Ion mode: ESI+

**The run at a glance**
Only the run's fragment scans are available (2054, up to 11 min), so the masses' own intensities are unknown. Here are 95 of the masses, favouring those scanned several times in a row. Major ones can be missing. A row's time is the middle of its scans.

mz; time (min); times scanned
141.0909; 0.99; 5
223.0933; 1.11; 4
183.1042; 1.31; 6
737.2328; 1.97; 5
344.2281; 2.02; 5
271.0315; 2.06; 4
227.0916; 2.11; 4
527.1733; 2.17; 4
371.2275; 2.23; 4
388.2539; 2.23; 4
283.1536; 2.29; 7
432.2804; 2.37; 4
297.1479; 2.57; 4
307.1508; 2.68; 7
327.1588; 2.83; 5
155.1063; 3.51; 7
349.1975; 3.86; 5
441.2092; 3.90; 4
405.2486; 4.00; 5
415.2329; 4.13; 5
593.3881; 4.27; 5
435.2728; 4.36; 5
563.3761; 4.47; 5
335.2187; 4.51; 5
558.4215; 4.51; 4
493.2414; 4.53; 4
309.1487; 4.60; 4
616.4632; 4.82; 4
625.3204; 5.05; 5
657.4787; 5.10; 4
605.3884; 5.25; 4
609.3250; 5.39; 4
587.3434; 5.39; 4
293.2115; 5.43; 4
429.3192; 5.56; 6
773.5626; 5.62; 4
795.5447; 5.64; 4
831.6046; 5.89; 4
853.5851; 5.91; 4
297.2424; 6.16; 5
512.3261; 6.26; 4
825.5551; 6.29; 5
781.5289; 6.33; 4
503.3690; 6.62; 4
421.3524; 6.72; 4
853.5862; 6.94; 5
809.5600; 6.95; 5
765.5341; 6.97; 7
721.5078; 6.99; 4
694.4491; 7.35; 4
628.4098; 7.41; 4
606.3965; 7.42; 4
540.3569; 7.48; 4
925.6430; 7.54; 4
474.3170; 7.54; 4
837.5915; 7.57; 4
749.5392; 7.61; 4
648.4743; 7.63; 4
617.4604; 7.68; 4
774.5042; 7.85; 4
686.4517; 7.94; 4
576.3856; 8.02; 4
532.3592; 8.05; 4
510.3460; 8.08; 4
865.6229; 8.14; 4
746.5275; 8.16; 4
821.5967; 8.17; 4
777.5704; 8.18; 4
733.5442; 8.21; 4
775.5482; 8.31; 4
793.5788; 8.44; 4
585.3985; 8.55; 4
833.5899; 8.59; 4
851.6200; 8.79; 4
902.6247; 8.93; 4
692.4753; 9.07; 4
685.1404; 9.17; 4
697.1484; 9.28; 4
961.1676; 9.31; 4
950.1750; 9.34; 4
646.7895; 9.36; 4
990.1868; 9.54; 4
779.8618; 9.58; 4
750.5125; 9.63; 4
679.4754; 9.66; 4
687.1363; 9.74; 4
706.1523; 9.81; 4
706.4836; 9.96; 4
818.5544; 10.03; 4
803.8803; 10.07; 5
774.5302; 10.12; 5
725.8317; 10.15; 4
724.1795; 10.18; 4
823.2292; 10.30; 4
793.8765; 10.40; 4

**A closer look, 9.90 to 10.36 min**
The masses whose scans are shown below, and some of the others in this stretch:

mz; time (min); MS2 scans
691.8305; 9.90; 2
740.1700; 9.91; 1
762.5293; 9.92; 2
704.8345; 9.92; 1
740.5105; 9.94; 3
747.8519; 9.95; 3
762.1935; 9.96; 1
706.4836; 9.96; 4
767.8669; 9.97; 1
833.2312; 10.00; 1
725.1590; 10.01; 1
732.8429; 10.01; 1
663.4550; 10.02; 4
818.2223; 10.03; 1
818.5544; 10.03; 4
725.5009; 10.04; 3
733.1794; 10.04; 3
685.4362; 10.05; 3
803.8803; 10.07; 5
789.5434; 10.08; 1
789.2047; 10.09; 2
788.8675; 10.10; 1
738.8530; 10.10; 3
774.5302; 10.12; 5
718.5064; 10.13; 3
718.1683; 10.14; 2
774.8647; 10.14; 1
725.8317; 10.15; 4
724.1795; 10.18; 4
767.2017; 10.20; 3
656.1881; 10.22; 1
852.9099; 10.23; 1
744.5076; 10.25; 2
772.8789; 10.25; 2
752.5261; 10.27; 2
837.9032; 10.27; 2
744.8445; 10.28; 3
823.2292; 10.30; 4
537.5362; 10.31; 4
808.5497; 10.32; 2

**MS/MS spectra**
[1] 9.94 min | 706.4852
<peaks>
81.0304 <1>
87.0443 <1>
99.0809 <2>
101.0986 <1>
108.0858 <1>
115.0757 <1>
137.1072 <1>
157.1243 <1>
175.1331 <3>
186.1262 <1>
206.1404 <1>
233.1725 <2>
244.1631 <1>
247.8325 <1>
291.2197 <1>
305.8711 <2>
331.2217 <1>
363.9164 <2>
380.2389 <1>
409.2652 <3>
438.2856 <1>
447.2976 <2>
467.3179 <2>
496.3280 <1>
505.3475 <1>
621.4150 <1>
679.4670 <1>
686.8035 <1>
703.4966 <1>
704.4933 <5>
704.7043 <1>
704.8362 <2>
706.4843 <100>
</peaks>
Fragments with one fitting formula: 137.1072 C8H13N2+, 115.0757 C6H11O2+, 99.0809 C6H11O+, 87.0443 C4H7O2+.

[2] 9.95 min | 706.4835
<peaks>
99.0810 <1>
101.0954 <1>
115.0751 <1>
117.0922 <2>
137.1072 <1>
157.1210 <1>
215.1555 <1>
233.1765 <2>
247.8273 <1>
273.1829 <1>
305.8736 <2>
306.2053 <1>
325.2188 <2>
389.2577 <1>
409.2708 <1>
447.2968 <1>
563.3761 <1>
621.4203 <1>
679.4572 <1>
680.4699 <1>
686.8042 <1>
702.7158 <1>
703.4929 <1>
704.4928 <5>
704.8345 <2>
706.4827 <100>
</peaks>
Fragments with one fitting formula: 137.1072 C8H13N2+, 115.0751 C6H11O2+, 99.0810 C6H11O+.

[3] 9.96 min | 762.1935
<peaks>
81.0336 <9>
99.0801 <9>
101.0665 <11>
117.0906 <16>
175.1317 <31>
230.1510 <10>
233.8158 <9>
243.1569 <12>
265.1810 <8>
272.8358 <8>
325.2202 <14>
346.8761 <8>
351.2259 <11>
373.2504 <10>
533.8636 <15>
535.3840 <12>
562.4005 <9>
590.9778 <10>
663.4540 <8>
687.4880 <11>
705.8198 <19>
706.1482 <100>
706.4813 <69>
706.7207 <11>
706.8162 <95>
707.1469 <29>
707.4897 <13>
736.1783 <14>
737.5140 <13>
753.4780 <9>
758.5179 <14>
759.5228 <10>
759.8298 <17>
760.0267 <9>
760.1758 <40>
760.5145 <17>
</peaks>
Fragments with one fitting formula: 117.0906 C6H13O2+, 99.0801 C6H11O+, 81.0336 C5H5O+.

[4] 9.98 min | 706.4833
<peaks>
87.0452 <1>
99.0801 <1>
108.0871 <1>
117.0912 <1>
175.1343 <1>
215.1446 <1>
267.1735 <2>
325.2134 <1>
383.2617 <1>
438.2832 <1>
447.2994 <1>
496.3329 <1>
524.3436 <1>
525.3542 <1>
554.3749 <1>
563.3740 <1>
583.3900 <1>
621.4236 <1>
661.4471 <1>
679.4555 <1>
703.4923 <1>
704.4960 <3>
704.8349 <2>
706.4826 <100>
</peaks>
Fragments with one fitting formula: 117.0912 C6H13O2+, 99.0801 C6H11O+.

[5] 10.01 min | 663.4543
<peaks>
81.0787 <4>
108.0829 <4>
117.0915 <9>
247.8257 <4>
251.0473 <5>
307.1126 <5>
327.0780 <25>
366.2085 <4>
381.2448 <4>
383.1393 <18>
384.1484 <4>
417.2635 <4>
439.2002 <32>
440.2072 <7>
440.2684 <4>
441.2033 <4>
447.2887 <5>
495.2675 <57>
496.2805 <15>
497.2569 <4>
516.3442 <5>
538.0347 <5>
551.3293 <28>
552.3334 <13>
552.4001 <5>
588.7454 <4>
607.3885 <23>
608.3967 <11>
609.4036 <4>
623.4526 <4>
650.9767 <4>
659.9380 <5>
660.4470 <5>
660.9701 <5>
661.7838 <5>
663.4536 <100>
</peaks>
Tentatively Tris(2,4-di-tert-butylphenyl)phosphate, CC(C)(C)c1ccc(OP(=O)(Oc2ccc(C(C)(C)C)cc2C(C)(C)C)Oc2ccc(C(C)(C)C)cc2C(C)(C)C)c(C(C)(C)C)c1 (C42H63O4P, [M+H]+).

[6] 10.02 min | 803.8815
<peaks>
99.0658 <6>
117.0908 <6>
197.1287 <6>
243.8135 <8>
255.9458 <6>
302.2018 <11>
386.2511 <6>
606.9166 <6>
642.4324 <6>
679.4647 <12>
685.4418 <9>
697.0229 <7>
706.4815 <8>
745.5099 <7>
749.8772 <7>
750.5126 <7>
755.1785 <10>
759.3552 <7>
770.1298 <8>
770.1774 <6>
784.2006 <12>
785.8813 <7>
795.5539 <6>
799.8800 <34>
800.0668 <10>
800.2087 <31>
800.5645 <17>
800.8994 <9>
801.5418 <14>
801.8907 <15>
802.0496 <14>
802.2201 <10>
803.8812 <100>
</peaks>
Fragments with one fitting formula: 117.0908 C6H13O2+, 99.0658 C3H7N4+.

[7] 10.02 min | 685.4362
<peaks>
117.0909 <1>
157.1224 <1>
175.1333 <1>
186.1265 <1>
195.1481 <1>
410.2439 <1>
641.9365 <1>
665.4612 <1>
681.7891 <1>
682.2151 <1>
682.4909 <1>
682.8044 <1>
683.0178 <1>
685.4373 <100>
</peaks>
Elutes with scan 5, and together they fit one molecule, C42H63O4P, as [M+H]+ there and [M+Na]+ here. The ion is then C42H63NaO4P+.

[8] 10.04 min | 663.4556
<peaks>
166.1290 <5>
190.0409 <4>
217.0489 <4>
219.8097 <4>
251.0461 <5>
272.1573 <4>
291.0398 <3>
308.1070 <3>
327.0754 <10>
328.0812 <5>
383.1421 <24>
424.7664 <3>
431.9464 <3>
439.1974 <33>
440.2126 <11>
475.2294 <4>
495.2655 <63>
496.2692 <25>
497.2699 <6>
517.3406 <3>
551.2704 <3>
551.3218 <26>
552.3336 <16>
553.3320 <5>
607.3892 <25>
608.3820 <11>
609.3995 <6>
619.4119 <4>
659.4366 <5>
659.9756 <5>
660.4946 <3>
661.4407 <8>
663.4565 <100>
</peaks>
The ion is C42H64O4P+. A better scan would help confirm this.

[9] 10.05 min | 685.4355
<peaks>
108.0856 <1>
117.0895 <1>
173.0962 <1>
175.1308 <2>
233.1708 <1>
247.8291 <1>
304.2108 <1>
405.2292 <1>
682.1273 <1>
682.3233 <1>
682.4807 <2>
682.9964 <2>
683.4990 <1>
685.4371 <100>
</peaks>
Comes out with scan 5, and together they fit one molecule, C42H63O4P, as [M+H]+ there and [M+Na]+ here. So this ion is probably C42H63NaO4P+.

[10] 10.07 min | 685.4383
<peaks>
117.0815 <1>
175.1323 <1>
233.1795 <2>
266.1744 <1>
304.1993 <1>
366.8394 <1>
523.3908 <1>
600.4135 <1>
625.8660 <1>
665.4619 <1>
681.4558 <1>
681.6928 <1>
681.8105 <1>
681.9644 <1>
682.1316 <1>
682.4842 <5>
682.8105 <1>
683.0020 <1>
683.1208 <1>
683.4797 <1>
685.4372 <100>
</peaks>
Comes out with scan 5, and the two masses fit one molecule, C42H63O4P, as [M+H]+ there and [M+Na]+ here. So this ion is probably C42H63NaO4P+.

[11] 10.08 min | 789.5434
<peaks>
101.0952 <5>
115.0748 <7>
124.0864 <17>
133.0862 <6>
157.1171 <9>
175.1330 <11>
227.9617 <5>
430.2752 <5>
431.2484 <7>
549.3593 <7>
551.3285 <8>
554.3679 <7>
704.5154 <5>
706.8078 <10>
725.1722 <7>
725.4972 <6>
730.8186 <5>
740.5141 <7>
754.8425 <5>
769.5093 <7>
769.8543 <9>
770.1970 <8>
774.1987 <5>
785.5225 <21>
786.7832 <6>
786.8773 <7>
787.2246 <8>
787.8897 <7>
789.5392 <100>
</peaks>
Fragments with one fitting formula: 133.0862 C6H13O3+, 124.0864 C6H10N3+.

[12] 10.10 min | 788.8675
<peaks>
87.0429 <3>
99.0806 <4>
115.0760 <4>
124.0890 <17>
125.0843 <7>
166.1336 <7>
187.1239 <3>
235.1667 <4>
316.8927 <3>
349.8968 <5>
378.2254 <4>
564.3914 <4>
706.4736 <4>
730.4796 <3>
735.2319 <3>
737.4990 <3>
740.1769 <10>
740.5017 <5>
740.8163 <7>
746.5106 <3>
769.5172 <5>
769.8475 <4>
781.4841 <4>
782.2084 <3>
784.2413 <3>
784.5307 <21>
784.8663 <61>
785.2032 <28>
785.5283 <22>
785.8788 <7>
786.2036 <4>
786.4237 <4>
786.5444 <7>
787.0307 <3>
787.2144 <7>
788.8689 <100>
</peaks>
Fragments with one fitting formula: 166.1336 C9H16N3+, 99.0806 C6H11O+.

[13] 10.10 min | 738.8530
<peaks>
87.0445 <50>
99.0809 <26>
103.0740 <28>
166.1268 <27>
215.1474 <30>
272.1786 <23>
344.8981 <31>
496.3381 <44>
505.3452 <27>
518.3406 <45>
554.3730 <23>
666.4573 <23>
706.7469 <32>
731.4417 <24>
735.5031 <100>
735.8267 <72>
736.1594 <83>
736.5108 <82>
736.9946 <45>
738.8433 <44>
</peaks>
Fragments with one fitting formula: 99.0809 C6H11O+, 87.0445 C4H7O2+.

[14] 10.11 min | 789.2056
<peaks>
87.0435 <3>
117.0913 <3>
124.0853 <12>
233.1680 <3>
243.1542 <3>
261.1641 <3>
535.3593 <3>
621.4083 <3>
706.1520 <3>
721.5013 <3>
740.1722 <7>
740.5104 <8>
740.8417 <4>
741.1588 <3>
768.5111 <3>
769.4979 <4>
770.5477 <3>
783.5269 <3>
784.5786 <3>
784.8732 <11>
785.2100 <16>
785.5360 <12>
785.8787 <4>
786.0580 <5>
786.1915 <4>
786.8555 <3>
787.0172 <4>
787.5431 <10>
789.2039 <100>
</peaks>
Fragments with one fitting formula: 117.0913 C6H13O2+, 87.0435 C4H7O2+.

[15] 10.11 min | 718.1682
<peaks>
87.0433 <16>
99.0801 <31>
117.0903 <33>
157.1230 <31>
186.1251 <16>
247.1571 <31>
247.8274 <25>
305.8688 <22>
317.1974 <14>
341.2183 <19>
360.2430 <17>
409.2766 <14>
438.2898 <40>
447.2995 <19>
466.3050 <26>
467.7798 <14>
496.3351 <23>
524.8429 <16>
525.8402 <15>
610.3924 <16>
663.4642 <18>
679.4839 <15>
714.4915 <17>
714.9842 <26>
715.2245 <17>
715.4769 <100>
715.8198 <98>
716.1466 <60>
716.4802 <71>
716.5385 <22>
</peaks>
Fragments with one fitting formula: 99.0801 C6H11O+, 87.0433 C4H7O2+.

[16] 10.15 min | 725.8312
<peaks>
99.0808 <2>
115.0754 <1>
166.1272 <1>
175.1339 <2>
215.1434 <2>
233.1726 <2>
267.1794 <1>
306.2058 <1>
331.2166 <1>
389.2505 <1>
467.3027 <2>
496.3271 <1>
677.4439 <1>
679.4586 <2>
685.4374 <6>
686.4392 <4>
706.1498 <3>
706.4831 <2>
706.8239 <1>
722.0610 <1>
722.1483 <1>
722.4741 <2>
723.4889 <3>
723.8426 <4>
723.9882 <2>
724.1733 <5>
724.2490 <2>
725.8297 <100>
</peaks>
Fragments with one fitting formula: 115.0754 C6H11O2+, 99.0808 C6H11O+.

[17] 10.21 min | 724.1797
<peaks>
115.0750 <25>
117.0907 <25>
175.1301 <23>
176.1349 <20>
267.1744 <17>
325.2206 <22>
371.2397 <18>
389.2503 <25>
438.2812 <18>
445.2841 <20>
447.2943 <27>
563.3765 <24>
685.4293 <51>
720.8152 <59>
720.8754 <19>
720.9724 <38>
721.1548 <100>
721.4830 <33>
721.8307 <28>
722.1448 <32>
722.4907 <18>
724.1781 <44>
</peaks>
Fragments with one fitting formula: 117.0907 C6H13O2+, 115.0750 C6H11O2+.

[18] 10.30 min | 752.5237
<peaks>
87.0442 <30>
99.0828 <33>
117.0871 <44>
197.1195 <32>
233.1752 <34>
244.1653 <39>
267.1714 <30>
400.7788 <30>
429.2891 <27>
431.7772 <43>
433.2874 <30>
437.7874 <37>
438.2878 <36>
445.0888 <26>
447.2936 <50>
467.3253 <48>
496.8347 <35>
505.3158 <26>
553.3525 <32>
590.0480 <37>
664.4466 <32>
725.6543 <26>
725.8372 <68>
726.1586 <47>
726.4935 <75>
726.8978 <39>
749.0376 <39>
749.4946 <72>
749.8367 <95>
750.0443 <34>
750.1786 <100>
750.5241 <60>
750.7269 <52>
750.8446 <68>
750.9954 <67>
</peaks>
Ion formula probably C42H75NO8P+. A better scan would help confirm this. Much of the strong signal is not assigned to this ion.

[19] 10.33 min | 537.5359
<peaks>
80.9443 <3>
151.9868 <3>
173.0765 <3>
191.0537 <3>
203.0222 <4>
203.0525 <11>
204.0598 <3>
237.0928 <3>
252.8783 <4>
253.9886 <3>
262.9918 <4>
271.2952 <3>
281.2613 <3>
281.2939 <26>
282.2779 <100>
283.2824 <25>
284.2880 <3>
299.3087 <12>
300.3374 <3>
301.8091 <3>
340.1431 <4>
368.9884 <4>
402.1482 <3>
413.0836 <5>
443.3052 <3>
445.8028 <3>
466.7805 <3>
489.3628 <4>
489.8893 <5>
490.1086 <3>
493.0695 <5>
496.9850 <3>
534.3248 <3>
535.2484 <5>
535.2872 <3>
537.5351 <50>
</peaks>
[M+H]+ of C34H68N2O2; a weak lead is N-[2-(hexadecanoylamino)ethyl]hexadecanamide, CCCCCCCCCCCCCCCC(=O)NCCNC(=O)CCCCCCCCCCCCCCC or something close to it. (p = 0.66). Class: Fatty Acyls.
Assigned peaks:
m/z 281.2939 C18H37N2+
m/z 282.2779 C18H36NO+
m/z 537.5351 precursor

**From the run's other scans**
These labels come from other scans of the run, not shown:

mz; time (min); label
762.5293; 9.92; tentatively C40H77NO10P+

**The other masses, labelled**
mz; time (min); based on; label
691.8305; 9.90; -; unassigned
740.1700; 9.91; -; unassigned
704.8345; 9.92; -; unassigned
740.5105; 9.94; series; likely a PEG-type polymer or detergent, in a series with steps of C2H4O
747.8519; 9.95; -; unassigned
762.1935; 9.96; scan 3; unassigned
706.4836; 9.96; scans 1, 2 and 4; unassigned
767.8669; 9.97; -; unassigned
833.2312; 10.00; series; likely a PEG-type polymer or detergent, in a series with steps of C2H4O
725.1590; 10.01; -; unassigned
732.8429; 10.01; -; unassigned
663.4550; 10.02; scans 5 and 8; tentatively Tris(2,4-di-tert-butylphenyl)phosphate, C42H63O4P [M+H]+, usually a lab contaminant
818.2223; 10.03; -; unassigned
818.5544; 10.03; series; likely a PEG-type polymer or detergent, in a series with steps of C2H4O
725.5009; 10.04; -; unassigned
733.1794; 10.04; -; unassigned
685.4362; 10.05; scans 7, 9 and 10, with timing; probably [M+Na]+ of the molecule that gives 663.4550 (tentatively Tris(2,4-di-tert-butylphenyl)phosphate), usually a lab contaminant
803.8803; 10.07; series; likely a PEG-type polymer or detergent, in a series with steps of C2H4O
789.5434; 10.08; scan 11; unassigned
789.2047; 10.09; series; likely a PEG-type polymer or detergent, in a series with steps of C2H4O
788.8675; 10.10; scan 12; unassigned
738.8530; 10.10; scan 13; unassigned
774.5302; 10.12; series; likely a PEG-type polymer or detergent, in a series with steps of C2H4O
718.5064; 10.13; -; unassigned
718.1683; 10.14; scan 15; unassigned
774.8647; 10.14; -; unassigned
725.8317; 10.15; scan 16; unassigned
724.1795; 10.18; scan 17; unassigned
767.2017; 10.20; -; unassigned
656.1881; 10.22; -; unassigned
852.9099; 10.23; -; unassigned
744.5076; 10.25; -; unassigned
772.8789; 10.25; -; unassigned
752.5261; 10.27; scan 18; tentatively C42H75NO8P+ (the spectrum may be mixed)
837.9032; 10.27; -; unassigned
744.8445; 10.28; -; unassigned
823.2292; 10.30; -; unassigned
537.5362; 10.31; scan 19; tentatively N-[2-(hexadecanoylamino)ethyl]hexadecanamide or an isomer, C34H68N2O2 [M+H]+, usually a lab contaminant
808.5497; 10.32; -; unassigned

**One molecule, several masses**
- At 10.02 min, 2 masses probably come from one molecule, tentatively Tris(2,4-di-tert-butylphenyl)phosphate (C42H63O4P), usually a lab contaminant: 663.4550 [M+H]+ and 685.4362 [M+Na]+.